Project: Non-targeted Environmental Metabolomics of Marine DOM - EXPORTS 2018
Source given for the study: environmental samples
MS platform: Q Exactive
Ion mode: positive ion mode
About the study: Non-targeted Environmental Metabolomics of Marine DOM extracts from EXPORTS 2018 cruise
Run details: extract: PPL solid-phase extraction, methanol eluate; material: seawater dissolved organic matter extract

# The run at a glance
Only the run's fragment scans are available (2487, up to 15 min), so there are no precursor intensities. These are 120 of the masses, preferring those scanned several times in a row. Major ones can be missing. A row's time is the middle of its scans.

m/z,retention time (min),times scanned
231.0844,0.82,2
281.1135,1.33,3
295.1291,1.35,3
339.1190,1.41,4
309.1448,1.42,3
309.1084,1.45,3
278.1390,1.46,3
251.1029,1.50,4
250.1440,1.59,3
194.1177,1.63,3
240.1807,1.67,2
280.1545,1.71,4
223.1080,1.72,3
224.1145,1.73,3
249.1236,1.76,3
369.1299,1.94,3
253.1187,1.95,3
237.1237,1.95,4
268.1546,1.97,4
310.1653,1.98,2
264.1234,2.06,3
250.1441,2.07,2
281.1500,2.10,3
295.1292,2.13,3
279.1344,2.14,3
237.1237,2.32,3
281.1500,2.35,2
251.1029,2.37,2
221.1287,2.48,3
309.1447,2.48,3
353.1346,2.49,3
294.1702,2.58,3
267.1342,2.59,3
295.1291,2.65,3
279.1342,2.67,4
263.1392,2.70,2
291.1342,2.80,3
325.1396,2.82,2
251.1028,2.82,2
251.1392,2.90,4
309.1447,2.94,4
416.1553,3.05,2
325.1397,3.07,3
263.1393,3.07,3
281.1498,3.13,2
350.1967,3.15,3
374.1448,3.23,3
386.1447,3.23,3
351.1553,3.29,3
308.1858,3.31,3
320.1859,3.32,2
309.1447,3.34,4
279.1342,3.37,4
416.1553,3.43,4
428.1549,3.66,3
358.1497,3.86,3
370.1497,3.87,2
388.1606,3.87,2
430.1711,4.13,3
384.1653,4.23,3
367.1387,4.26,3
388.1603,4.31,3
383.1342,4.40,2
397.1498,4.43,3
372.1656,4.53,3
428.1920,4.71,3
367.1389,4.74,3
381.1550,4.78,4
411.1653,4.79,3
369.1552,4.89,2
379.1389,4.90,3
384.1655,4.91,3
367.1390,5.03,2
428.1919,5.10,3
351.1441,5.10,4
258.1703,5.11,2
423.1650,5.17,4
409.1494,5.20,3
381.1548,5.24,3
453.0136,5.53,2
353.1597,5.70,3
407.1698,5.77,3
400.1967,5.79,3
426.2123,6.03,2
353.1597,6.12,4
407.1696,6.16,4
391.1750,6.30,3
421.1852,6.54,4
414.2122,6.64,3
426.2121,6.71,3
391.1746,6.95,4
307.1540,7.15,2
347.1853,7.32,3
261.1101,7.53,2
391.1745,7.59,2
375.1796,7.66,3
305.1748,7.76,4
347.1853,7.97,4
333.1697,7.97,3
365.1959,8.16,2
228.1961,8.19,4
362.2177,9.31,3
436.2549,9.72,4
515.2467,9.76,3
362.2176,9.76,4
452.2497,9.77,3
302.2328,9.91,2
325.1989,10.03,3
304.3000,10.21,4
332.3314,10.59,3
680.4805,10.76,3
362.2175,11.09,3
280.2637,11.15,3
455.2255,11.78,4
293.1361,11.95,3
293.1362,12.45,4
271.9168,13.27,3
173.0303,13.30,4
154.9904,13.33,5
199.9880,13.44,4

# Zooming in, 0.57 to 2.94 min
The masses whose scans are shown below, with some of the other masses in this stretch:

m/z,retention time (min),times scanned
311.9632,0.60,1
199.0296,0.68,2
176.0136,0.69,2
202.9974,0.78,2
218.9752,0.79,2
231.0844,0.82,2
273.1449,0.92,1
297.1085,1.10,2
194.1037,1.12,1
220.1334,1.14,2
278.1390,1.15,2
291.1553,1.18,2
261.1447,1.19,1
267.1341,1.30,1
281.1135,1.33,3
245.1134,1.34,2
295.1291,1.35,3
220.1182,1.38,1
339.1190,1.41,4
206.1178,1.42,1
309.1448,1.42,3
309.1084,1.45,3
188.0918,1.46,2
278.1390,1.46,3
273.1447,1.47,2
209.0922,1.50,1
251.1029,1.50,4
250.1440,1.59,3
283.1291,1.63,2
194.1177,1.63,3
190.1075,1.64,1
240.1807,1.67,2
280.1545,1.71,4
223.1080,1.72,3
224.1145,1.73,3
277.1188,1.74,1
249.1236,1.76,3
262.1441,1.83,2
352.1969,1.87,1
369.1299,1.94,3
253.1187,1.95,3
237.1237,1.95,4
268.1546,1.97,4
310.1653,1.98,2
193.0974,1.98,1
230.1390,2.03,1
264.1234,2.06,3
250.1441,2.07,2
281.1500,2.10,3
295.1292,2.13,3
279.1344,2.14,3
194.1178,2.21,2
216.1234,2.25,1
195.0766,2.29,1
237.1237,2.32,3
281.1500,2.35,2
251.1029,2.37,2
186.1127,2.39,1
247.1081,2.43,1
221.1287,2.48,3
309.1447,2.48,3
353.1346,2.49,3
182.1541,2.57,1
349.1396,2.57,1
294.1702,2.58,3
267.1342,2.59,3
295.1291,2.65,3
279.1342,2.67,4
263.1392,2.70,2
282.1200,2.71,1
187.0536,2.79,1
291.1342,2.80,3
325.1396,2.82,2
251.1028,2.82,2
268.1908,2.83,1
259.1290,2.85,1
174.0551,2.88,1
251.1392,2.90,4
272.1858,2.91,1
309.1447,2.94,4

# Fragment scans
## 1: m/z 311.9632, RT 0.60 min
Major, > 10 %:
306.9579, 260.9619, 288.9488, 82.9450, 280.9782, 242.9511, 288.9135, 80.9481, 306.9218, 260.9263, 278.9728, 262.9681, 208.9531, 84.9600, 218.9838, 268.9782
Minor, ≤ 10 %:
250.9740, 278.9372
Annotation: Reads as inorganic or metal-containing ion. Confidence 0.80.

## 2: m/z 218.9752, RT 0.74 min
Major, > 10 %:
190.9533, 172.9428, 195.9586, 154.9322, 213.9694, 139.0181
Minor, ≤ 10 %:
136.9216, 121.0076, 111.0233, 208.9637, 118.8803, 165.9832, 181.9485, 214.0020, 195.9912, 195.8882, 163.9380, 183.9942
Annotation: Reads as inorganic or metal-containing ion. Confidence 0.80.

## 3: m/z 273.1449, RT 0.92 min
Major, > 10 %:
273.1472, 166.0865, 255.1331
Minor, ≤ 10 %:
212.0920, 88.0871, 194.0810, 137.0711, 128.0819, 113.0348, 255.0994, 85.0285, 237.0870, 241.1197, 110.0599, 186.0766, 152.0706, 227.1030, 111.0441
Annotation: Precursor loses H2O to 255.1331, CH4O to 241.1197, C2H6O to 227.1030. Low-mass fragments fit 166.0865 C9H12NO2+, 137.0711 C7H9N2O+, 128.0819 C5H10N3O+, 113.0348 C4H5N2O2+, 88.0871 C3H10N3+. Formula: undetermined. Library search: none.

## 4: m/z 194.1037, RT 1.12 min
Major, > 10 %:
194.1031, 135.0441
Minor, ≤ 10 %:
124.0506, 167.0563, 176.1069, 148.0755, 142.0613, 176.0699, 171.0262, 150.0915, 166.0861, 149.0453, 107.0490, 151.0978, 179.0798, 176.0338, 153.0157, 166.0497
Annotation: Likely formula C8H11N5O ([M+H]+, ion C8H12N5O+).

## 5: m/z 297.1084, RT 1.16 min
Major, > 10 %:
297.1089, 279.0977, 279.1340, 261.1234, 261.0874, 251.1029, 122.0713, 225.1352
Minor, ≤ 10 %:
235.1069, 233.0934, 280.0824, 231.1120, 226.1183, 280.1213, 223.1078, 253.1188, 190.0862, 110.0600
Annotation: Precursor loses H2O to 279.0977, 2 H2O to 261.0874, CH2O2 to 251.1029, CH2O2 + H2O to 233.0934. The ion is C13H17N2O6+.

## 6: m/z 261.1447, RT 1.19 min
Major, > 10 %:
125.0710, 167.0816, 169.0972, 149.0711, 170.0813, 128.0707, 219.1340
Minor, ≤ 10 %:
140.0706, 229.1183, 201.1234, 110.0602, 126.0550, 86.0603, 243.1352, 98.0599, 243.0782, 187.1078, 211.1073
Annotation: Likely formula C11H20N2O5 ([M+H]+, ion C11H21N2O5+). Confidence 0.91.

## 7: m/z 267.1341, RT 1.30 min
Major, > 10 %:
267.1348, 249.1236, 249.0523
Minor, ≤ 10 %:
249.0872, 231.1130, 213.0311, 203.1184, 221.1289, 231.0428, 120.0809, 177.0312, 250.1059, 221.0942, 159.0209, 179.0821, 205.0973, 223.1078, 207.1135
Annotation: Precursor loses H2O to 249.1236, 2 H2O to 231.1130, CH2O2 to 221.1289, CH2O2 + H2O to 203.1184. Likely formula C13H18N2O4 ([M+H]+, ion C13H19N2O4+). This scan alone may not settle the call. Confidence 0.75.

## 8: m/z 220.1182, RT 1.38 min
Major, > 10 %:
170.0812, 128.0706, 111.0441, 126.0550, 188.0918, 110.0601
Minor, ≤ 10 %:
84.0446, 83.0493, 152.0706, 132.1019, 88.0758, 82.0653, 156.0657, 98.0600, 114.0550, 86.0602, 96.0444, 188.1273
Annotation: Likely formula C9H17NO5 ([M+H]+, ion C9H18NO5+). Confidence 0.97. Class: Organooxygen compounds.

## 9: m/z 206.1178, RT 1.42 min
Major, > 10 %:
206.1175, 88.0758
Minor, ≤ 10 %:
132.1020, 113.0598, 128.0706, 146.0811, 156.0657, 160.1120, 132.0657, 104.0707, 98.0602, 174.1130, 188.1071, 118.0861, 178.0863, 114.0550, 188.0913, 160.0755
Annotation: The ion is C12H16NO2+. Confidence 0.99.

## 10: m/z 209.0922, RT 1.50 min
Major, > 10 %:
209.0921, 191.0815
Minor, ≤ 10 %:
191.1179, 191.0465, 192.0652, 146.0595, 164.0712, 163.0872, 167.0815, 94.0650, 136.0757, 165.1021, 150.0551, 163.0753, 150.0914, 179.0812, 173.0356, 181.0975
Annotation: The ion is C10H13N2O3+. Confidence 0.99.

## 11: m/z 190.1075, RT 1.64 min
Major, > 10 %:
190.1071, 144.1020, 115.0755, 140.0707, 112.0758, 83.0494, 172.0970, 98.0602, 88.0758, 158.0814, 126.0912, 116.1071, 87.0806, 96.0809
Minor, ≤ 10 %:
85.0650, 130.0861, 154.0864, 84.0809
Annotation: The ion is C8H16NO4+. Confidence 1.00.

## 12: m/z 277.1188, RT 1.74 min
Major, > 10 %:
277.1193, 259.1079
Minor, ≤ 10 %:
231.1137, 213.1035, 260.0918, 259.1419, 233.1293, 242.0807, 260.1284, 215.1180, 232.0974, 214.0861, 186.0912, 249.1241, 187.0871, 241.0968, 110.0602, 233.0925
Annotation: The ion is C14H17N2O4+. Confidence 1.00.

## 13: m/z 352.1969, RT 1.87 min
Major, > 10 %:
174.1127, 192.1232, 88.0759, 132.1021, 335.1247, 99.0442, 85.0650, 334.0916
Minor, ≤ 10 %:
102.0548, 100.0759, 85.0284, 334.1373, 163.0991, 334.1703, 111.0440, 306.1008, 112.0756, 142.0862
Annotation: Likely formula C15H29NO8 ([M+H]+, ion C15H30NO8+). Confidence 0.97. Class: Organooxygen compounds.

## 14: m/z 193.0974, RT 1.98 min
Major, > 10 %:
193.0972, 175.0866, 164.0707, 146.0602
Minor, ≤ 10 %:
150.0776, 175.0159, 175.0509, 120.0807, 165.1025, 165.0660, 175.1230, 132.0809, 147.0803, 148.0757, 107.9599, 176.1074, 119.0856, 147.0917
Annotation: The ion is C10H13N2O2+. Confidence 0.99.

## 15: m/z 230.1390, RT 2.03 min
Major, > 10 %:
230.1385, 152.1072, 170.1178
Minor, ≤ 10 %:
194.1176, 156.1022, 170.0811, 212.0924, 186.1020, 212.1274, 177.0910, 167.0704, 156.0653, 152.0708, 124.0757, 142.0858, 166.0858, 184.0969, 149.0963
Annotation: Likely formula C11H19NO4 ([M+H]+, ion C11H20NO4+). Confidence 0.87.

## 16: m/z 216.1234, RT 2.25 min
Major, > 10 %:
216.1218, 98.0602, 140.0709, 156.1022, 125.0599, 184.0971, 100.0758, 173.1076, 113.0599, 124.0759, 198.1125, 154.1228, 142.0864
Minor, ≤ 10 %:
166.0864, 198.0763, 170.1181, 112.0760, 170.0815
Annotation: The ion is C10H18NO4+. Confidence 1.00.

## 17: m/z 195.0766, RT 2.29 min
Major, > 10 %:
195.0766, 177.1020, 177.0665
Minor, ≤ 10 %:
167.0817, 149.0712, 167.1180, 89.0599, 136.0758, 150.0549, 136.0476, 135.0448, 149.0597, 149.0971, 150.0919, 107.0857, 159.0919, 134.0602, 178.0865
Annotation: Precursor loses H2O to 177.0665. Likely formula C9H10N2O3 ([M+H]+, ion C9H11N2O3+).

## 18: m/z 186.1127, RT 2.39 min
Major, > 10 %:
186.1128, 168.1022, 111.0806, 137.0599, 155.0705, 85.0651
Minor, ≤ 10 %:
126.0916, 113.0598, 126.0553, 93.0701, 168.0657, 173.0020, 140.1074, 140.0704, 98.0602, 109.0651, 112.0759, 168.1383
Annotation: The ion is C9H16NO3+. Confidence 1.00.

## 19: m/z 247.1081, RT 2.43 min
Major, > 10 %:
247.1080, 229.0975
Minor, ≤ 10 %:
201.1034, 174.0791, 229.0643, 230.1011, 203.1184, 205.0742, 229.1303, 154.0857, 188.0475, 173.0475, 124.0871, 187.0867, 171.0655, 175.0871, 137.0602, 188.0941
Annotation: The ion is C13H15N2O3+. Confidence 1.00.

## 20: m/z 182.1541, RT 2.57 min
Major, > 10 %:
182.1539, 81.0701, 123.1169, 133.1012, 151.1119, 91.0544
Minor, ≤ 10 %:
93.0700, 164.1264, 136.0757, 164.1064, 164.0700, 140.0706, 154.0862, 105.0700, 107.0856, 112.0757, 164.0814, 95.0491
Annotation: The ion is C11H20NO+. Confidence 1.00.

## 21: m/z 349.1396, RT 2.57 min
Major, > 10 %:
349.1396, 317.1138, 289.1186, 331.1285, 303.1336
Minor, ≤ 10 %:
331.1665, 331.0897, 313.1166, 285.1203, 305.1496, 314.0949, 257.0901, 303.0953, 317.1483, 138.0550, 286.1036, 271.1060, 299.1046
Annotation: Likely formula C17H20N2O6 ([M+H]+, ion C17H21N2O6+). Confidence 0.85.

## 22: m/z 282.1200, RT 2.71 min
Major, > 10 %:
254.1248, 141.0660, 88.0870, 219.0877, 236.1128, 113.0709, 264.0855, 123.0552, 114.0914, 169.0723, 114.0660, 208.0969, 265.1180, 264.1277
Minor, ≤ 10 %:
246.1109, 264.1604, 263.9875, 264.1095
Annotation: Likely formula C11H15N5O4 ([M+H]+, ion C11H16N5O4+). Confidence 0.83.

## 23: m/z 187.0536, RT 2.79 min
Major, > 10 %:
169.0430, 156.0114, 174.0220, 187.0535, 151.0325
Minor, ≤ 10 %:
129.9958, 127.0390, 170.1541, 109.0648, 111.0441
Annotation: Likely formula C7H10N2O2S ([M+H]+, ion C7H11N2O2S+). Confidence 0.99. Class: Azoles.
Candidates for C7H10N2O2S [M+H]+, with the chance of each: 2-(1-hydroxyethyl)-N-methyl-1,3-thiazole-4-carboxamide, CNC(=O)c1csc(C(C)O)n1 (47%) | other (53%)

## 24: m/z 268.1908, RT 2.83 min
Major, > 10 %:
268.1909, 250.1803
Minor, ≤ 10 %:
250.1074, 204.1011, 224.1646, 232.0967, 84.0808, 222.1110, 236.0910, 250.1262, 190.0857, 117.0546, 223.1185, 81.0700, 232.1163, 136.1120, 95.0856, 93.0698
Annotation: The ion is C15H26NO3+. Confidence 0.97.

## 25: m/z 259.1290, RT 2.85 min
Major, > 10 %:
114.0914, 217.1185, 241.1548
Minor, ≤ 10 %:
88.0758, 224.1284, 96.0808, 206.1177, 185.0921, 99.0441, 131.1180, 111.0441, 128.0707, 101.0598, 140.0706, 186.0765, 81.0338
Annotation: Precursor loses C2H2O to 217.1185. Ion formula probably C11H19N2O5+. Confidence 0.69.

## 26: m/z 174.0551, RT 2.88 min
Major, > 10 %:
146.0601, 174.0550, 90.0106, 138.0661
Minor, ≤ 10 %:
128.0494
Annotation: The ion is C10H8NO2+. Confidence 1.00.

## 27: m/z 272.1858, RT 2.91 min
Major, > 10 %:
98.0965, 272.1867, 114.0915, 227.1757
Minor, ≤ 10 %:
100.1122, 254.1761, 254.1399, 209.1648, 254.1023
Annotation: Level 4: C14H25NO4 | [M+H]+.

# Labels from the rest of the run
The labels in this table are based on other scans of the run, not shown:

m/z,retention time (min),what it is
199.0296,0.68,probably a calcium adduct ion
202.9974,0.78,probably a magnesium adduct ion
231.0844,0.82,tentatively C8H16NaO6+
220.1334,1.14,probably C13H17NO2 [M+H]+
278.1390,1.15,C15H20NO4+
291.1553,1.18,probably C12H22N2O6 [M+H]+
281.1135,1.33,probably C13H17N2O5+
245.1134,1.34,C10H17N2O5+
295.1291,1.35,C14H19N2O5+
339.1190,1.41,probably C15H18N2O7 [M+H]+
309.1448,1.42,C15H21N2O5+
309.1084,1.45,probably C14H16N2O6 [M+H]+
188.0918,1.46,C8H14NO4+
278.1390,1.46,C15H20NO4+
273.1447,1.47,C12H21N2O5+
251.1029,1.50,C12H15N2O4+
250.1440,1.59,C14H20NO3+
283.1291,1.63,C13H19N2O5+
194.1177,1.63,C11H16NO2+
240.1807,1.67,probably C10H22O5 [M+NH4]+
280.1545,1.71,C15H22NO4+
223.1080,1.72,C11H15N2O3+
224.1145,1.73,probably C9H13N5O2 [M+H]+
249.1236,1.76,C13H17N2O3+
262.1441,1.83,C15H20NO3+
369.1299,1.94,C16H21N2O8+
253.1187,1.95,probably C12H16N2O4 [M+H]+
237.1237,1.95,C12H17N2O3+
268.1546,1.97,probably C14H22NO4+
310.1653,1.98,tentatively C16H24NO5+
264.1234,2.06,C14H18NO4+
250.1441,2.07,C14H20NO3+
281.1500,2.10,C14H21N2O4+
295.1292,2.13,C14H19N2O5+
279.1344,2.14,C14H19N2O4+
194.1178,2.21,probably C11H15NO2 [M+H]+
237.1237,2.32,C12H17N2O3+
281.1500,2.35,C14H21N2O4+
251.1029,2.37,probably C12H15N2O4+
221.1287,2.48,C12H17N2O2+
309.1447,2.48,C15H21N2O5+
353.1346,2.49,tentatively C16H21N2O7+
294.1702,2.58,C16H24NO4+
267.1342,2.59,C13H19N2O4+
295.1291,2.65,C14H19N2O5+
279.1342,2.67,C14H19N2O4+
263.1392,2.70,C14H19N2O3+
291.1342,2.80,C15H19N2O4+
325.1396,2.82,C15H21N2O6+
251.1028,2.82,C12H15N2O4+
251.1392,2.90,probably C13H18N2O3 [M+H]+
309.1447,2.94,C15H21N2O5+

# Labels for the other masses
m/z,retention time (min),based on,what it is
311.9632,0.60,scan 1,probably an inorganic or metal-containing ion
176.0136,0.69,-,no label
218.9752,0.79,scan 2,probably an inorganic or metal-containing ion
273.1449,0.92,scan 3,no label
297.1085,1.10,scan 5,probably C13H17N2O6+
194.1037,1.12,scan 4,probably C8H11N5O [M+H]+
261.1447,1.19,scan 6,probably C11H20N2O5 [M+H]+
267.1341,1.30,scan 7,probably C13H18N2O4 [M+H]+
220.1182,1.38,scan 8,probably C9H17NO5 [M+H]+
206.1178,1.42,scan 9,C12H16NO2+
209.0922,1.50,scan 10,C10H13N2O3+
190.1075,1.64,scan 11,C8H16NO4+
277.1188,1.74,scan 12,C14H17N2O4+
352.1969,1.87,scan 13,probably C15H29NO8 [M+H]+
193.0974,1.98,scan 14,C10H13N2O2+
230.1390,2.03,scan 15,probably C11H19NO4 [M+H]+
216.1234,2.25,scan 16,C10H18NO4+
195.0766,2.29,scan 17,probably C9H10N2O3 [M+H]+
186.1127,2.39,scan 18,C9H16NO3+
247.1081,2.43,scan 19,C13H15N2O3+
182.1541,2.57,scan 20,C11H20NO+
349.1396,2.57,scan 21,probably C17H20N2O6 [M+H]+
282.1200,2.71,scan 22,probably C11H15N5O4 [M+H]+
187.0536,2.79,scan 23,probably C7H10N2O2S [M+H]+
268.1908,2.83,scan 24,C15H26NO3+
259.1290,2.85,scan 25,tentatively C11H19N2O5+
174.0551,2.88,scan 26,C10H8NO2+
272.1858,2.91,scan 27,probably C14H25NO4 [M+H]+